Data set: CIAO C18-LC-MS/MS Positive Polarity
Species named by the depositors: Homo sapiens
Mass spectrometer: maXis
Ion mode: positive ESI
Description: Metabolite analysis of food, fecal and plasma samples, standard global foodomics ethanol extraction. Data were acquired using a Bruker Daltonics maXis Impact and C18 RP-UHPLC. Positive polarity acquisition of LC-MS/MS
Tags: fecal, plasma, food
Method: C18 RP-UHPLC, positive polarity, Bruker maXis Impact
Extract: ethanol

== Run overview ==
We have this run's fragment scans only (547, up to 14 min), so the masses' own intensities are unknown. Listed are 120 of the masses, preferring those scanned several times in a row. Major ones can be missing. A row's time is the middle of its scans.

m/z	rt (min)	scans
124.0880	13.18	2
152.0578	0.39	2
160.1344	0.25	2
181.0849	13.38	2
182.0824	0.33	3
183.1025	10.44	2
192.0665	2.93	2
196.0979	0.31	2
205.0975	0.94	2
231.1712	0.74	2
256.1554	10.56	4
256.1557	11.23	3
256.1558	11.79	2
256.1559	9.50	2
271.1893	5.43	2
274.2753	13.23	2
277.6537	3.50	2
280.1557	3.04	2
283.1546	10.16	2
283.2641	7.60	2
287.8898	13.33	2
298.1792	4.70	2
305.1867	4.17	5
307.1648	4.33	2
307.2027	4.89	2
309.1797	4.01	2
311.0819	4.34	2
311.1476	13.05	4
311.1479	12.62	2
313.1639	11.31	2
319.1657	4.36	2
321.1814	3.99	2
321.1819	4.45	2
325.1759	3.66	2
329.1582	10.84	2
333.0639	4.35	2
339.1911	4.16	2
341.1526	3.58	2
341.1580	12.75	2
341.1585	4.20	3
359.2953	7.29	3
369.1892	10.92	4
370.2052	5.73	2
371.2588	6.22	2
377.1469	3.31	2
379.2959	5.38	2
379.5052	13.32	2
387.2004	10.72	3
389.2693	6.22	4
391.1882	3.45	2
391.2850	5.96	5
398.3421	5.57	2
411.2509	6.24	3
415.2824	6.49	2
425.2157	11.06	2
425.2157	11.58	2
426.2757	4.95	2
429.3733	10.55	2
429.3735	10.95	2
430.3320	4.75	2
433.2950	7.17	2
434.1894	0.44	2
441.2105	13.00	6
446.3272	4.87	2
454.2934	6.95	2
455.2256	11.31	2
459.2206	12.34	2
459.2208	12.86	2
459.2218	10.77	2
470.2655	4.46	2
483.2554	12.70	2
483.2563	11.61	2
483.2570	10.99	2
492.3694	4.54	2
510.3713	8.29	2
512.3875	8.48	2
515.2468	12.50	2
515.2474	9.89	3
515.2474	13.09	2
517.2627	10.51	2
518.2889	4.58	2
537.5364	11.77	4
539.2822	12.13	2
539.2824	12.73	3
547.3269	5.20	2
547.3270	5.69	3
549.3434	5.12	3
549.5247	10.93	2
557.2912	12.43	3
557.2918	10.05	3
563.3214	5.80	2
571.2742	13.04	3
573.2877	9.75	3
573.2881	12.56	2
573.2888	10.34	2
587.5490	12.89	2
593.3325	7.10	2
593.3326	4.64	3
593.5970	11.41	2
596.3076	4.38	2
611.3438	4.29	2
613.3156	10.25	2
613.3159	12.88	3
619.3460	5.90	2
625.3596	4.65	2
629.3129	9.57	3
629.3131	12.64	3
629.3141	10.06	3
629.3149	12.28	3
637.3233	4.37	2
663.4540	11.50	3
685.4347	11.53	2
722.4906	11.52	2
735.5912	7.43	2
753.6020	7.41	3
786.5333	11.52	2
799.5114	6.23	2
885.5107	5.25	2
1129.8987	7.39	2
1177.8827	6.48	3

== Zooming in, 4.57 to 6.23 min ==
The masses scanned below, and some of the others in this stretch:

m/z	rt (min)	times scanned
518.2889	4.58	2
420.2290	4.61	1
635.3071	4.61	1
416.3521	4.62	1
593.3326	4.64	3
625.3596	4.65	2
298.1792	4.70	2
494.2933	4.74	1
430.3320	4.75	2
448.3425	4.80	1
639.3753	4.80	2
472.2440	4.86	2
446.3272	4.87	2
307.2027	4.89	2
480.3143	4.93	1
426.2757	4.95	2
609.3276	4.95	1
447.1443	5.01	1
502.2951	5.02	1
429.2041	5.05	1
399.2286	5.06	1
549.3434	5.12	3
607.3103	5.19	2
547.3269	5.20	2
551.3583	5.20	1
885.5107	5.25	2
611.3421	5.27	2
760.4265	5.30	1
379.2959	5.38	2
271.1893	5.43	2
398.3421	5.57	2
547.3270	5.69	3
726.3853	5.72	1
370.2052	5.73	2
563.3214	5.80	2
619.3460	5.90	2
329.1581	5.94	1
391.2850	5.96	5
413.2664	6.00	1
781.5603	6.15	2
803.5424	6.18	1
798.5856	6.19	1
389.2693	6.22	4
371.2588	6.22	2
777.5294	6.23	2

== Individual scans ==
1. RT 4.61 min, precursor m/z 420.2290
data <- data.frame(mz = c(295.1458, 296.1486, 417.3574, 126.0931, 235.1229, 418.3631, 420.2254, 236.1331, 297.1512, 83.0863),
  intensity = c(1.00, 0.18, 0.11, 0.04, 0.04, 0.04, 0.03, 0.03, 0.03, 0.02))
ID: Ion formula probably C25H30N3O3+. A better scan would help confirm this.
Peak assignments: 126.0931 = C7H12NO+; 295.1458 = C18H19N2O2+

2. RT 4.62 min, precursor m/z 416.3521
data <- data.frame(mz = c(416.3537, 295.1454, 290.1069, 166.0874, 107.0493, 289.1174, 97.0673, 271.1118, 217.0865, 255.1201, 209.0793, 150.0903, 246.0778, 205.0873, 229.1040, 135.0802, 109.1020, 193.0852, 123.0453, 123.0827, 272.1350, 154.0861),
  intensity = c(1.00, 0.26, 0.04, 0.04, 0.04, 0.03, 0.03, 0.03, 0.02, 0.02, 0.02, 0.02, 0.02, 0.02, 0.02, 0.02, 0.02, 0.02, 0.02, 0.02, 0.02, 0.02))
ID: The ion is C27H46NO2+. A better scan would help confirm this.

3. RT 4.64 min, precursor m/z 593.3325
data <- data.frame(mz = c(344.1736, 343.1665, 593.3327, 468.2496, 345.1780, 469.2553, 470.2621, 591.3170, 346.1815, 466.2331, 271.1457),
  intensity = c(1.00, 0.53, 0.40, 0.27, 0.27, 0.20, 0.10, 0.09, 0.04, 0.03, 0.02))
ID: C33H45N4O6+; most likely C33H44N4O6 as [M+H]+. No structure assigned. Likely class: Tetrapyrroles and derivatives.
Peak assignments: 468.2496 = C26H34N3O5+; 469.2553 = C30H33N2O3+; 470.2621 = C30H34N2O3+•; 593.3327 = C33H45N4O6+ precursor
Structure candidates for C33H44N4O6 [M+H]+, most likely first: CCC1=C(C)C(=O)NC1CC1=NC(=Cc2[nH]c(CC3NC(=O)C(CC)C3C)c(C)c2CCC(=O)O)C(CCC(=O)O)=C1C (in silico): 0.12; CCC=C(C)C(Cc1[nH]c(C=C2N=C(CC3NC(=O)C(C)=C3CC)C(C)=C2CCC(=O)O)c(CCC(=O)O)c1C)NC=O: 0.04; none of these: 0.84

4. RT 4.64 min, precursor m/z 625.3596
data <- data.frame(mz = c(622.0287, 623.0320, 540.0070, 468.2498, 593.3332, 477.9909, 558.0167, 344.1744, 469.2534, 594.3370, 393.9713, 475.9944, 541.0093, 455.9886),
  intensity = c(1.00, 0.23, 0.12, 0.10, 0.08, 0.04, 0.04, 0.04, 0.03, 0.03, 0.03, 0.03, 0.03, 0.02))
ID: The ion is C34H49N4O7+. A better scan would help confirm this. Some main peaks are unassigned, so the spectrum may be mixed.

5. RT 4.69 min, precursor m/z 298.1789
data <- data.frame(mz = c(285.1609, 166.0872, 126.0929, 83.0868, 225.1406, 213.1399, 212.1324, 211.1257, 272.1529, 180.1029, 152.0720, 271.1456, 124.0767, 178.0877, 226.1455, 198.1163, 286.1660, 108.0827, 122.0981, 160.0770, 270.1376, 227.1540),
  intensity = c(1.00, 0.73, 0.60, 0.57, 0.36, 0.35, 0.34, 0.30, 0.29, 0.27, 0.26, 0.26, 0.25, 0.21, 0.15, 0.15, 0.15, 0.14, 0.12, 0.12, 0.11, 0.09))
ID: By mass alone: 126.0929 C7H12NO+, 122.0981 C8H12N+, 108.0827 C7H10N+, 83.0868 C6H11+. No formula scored well. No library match.

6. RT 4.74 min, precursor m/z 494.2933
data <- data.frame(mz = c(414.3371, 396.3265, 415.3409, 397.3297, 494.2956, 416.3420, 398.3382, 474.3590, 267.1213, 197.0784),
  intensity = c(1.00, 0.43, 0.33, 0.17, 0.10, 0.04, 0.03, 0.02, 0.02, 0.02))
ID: C27H44NO5S+; most likely C27H43NO5S as [M+H]+. No structure assigned.
Peak assignments: 414.3371 = C27H44NO2+; 494.2956 = C27H44NO5S+ precursor

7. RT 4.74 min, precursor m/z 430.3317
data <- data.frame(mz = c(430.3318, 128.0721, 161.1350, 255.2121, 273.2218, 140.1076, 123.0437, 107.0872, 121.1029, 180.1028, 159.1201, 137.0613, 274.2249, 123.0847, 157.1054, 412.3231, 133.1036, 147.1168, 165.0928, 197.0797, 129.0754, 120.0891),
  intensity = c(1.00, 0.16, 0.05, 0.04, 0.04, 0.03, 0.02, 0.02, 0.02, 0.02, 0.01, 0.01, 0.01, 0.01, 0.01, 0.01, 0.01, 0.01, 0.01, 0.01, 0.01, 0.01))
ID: C27H44NO3+; most likely C27H43NO3 as [M+H]+. No structure assigned. Likely class: Steroids and steroid derivatives.
Peak assignments: 107.0872 = C8H11+; 128.0721 = C6H10NO2+; 140.1076 = C8H14NO+; 147.1168 = C11H15+; 165.0928 = C10H13O2+; 180.1028 = C10H14NO2+; 255.2121 = C19H27+; 273.2218 = C19H29O+; 412.3231 = C27H42NO2+; 430.3318 = C27H44NO3+ precursor

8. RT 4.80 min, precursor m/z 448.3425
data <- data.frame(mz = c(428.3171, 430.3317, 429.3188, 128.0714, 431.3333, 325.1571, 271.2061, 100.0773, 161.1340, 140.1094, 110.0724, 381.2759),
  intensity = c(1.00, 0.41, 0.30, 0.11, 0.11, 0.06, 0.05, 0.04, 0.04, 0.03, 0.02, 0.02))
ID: The ion is C27H46NO4+.

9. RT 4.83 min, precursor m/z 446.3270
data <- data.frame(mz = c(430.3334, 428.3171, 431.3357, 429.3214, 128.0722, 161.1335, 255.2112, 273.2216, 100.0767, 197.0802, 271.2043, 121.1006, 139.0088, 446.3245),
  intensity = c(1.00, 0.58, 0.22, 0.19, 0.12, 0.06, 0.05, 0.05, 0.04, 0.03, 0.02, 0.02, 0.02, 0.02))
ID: The ion is C27H44NO4+.

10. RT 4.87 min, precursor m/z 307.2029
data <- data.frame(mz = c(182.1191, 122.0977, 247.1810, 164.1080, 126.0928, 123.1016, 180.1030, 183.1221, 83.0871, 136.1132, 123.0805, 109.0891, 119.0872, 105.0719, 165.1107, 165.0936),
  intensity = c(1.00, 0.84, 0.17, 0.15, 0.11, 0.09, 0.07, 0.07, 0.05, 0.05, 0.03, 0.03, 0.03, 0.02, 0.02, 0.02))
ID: Ion formula probably C17H27N2O3+.
Peak assignments: 83.0871 = C6H11+; 122.0977 = C8H12N+; 126.0928 = C7H12NO+; 136.1132 = C9H14N+; 164.1080 = C10H14NO+; 180.1030 = C10H14NO2+; 182.1191 = C10H16NO2+; 247.1810 = C15H23N2O+

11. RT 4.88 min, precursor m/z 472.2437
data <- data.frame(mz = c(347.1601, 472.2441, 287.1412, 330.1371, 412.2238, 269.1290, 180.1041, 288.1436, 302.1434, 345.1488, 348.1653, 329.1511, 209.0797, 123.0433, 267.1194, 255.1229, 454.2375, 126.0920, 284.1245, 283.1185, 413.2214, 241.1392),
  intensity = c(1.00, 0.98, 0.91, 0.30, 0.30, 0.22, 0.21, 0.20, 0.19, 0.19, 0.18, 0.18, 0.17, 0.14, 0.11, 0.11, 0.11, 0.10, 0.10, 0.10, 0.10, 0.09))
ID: C25H34N3O6+; most likely C25H33N3O6 as [M+H]+. No structure assigned. Likely class: Tetrapyrroles and derivatives.
Peak assignments: 126.0920 = C7H12NO+; 180.1041 = C10H14NO2+; 269.1290 = C16H17N2O2+; 284.1245 = C12H18N3O5+; 287.1412 = C16H19N2O3+; 329.1511 = C18H21N2O4+; 330.1371 = C18H20NO5+; 412.2238 = C23H30N3O4+; 454.2375 = C25H32N3O5+; 472.2441 = C25H34N3O6+ precursor

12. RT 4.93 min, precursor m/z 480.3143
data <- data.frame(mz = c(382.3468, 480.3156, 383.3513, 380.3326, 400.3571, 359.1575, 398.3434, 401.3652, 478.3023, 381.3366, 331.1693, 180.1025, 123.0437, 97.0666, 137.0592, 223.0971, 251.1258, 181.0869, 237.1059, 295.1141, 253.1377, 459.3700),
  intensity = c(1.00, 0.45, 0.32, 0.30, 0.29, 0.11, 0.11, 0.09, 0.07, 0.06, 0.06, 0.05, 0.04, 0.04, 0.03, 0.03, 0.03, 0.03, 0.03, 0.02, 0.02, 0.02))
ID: Ion formula probably C27H46NO4S+. A better scan would help confirm this.

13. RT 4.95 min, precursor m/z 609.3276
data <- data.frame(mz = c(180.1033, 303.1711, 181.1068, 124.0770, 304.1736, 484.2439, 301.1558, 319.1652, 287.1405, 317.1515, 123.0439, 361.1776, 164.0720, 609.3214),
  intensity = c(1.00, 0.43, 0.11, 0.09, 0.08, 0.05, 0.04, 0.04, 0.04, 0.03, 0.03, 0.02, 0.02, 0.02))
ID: C33H45N4O7+; most likely C33H44N4O7 as [M+H]+. No structure assigned. Likely class: Tetrapyrroles and derivatives.
Peak assignments: 124.0770 = C7H10NO+; 180.1033 = C10H14NO2+; 303.1711 = C17H23N2O3+

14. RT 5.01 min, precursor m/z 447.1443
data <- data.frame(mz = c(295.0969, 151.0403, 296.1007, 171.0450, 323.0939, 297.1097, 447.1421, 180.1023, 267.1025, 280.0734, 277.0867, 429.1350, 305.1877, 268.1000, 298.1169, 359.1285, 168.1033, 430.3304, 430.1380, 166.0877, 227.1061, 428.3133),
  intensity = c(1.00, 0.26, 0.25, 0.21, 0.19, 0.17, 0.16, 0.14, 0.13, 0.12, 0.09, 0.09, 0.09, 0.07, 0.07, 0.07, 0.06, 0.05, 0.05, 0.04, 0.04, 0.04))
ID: Ranked ion formulas (unconfirmed): C18H27N2O9S+, score 0.41. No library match.

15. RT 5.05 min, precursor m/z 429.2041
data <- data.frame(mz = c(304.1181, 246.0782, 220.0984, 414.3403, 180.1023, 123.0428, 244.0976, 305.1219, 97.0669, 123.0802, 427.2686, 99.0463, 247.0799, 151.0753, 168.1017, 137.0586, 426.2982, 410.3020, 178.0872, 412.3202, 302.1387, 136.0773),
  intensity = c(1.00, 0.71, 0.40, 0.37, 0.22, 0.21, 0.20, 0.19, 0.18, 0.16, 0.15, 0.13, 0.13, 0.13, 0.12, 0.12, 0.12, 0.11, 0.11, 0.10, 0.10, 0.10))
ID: By mass alone: 136.0773 C8H10NO+. No formula scored well. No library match.

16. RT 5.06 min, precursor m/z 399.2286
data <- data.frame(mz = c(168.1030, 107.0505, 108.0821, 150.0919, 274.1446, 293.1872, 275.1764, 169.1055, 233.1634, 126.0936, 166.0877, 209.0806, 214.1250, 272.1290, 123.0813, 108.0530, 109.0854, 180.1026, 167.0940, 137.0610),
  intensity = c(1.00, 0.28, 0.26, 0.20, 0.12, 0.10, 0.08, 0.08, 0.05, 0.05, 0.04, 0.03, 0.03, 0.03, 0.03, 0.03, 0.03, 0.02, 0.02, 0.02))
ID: C23H31N2O4+; most likely C23H30N2O4 as [M+H]+. No structure assigned.
Peak assignments: 107.0505 = C7H7O+; 108.0821 = C7H10N+; 150.0919 = C9H12NO+; 166.0877 = C9H12NO2+; 168.1030 = C9H14NO2+; 274.1446 = C16H20NO3+; 275.1764 = C16H23N2O2+; 293.1872 = C16H25N2O3+

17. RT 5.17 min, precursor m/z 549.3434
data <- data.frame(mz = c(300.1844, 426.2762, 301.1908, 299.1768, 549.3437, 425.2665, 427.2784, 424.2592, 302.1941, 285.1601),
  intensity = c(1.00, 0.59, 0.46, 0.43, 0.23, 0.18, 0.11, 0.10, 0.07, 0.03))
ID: C32H45N4O4+; most likely C32H44N4O4 as [M+H]+. No structure assigned. Likely class: Tetrapyrroles and derivatives. A better scan would help confirm this.
Peak assignments: 299.1768 = C18H23N2O2+; 300.1844 = C18H24N2O2+•; 301.1908 = C13H25N4O4+; 426.2762 = C25H36N3O3+; 549.3437 = C32H45N4O4+ precursor

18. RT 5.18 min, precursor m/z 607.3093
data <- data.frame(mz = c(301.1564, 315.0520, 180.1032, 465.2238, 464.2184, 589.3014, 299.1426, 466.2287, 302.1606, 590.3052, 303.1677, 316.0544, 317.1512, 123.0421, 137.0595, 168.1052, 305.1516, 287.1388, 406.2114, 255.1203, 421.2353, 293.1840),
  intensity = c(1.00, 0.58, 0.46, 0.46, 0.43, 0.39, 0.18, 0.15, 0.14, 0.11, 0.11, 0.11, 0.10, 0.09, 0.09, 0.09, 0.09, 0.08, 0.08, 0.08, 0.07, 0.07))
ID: C33H43N4O7+; most likely C33H42N4O7 as [M+H]+. No structure assigned. Likely class: Tetrapyrroles and derivatives. A better scan would help confirm this.
Peak assignments: 180.1032 = C10H14NO2+; 293.1840 = C11H25N4O5+; 299.1426 = C17H19N2O3+; 301.1564 = C17H21N2O3+; 303.1677 = C12H23N4O5+; 305.1516 = C16H21N2O4+; 317.1512 = C17H21N2O4+; 421.2353 = C22H33N2O6+; 464.2184 = C26H30N3O5+; 465.2238 = C30H29N2O3+

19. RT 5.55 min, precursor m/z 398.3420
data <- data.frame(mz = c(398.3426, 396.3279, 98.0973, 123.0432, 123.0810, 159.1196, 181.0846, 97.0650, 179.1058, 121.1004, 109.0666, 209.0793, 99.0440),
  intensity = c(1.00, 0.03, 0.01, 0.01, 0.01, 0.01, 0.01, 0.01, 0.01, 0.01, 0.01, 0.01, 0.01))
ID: C27H44NO+; most likely C27H43NO as [M+H]+. No structure assigned.

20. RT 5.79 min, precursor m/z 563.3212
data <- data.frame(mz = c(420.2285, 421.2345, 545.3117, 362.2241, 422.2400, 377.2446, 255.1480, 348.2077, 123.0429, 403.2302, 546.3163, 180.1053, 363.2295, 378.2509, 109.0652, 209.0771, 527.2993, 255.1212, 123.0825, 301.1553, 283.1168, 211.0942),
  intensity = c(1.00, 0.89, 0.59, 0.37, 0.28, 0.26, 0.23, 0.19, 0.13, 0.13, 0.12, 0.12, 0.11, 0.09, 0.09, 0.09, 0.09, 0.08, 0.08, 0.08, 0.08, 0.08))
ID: Mass differences fit H2O to 545.3117. No formula scored well. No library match.

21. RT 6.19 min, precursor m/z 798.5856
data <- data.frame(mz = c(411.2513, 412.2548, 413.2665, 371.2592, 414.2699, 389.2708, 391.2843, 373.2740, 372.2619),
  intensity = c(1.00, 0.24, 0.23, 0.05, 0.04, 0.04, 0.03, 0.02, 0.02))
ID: Ion formula probably C48H80NO8+. This ion alone may not settle the call.

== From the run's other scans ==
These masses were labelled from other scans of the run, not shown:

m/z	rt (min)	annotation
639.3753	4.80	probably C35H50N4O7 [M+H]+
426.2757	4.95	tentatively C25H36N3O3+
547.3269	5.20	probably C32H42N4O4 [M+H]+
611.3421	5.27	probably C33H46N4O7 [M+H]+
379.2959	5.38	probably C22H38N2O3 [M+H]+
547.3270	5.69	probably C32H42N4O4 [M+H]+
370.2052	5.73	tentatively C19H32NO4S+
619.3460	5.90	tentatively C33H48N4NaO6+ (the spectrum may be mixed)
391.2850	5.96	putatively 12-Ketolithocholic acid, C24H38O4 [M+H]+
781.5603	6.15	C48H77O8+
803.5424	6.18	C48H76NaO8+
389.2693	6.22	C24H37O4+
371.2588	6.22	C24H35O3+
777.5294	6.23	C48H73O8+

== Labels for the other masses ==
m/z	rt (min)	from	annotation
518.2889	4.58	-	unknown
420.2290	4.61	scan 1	tentatively C25H30N3O3+
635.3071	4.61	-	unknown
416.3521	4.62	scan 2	probably C27H46NO2+
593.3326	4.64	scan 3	probably C33H44N4O6 [M+H]+
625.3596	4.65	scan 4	probably C34H49N4O7+ (the spectrum may be mixed)
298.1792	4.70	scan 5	unknown
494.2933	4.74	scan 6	probably C27H43NO5S [M+H]+
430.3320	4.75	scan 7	probably C27H43NO3 [M+H]+
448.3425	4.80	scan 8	probably C27H46NO4+
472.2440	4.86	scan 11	probably C25H33N3O6 [M+H]+
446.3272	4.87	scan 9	probably C27H44NO4+
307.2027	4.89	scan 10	tentatively C17H27N2O3+
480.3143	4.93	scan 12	tentatively C27H46NO4S+
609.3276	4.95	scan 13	probably C33H44N4O7 [M+H]+
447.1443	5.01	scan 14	unknown
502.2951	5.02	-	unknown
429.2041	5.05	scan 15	unknown
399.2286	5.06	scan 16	probably C23H30N2O4 [M+H]+
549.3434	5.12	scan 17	probably C32H44N4O4 [M+H]+
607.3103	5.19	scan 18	probably C33H42N4O7 [M+H]+
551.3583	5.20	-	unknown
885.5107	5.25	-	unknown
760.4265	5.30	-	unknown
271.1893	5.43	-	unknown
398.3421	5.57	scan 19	probably C27H43NO [M+H]+
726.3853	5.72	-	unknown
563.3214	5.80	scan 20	unknown
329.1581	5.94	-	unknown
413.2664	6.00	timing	probably [M+Na]+ of the molecule that gives 391.2850 (putatively 12-Ketolithocholic acid)
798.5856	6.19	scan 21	tentatively C48H80NO8+

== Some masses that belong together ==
- At 5.96 min, 2 masses probably come from one molecule, putatively 12-Ketolithocholic acid (C24H38O4): 391.2850 [M+H]+ and 413.2664 [M+Na]+.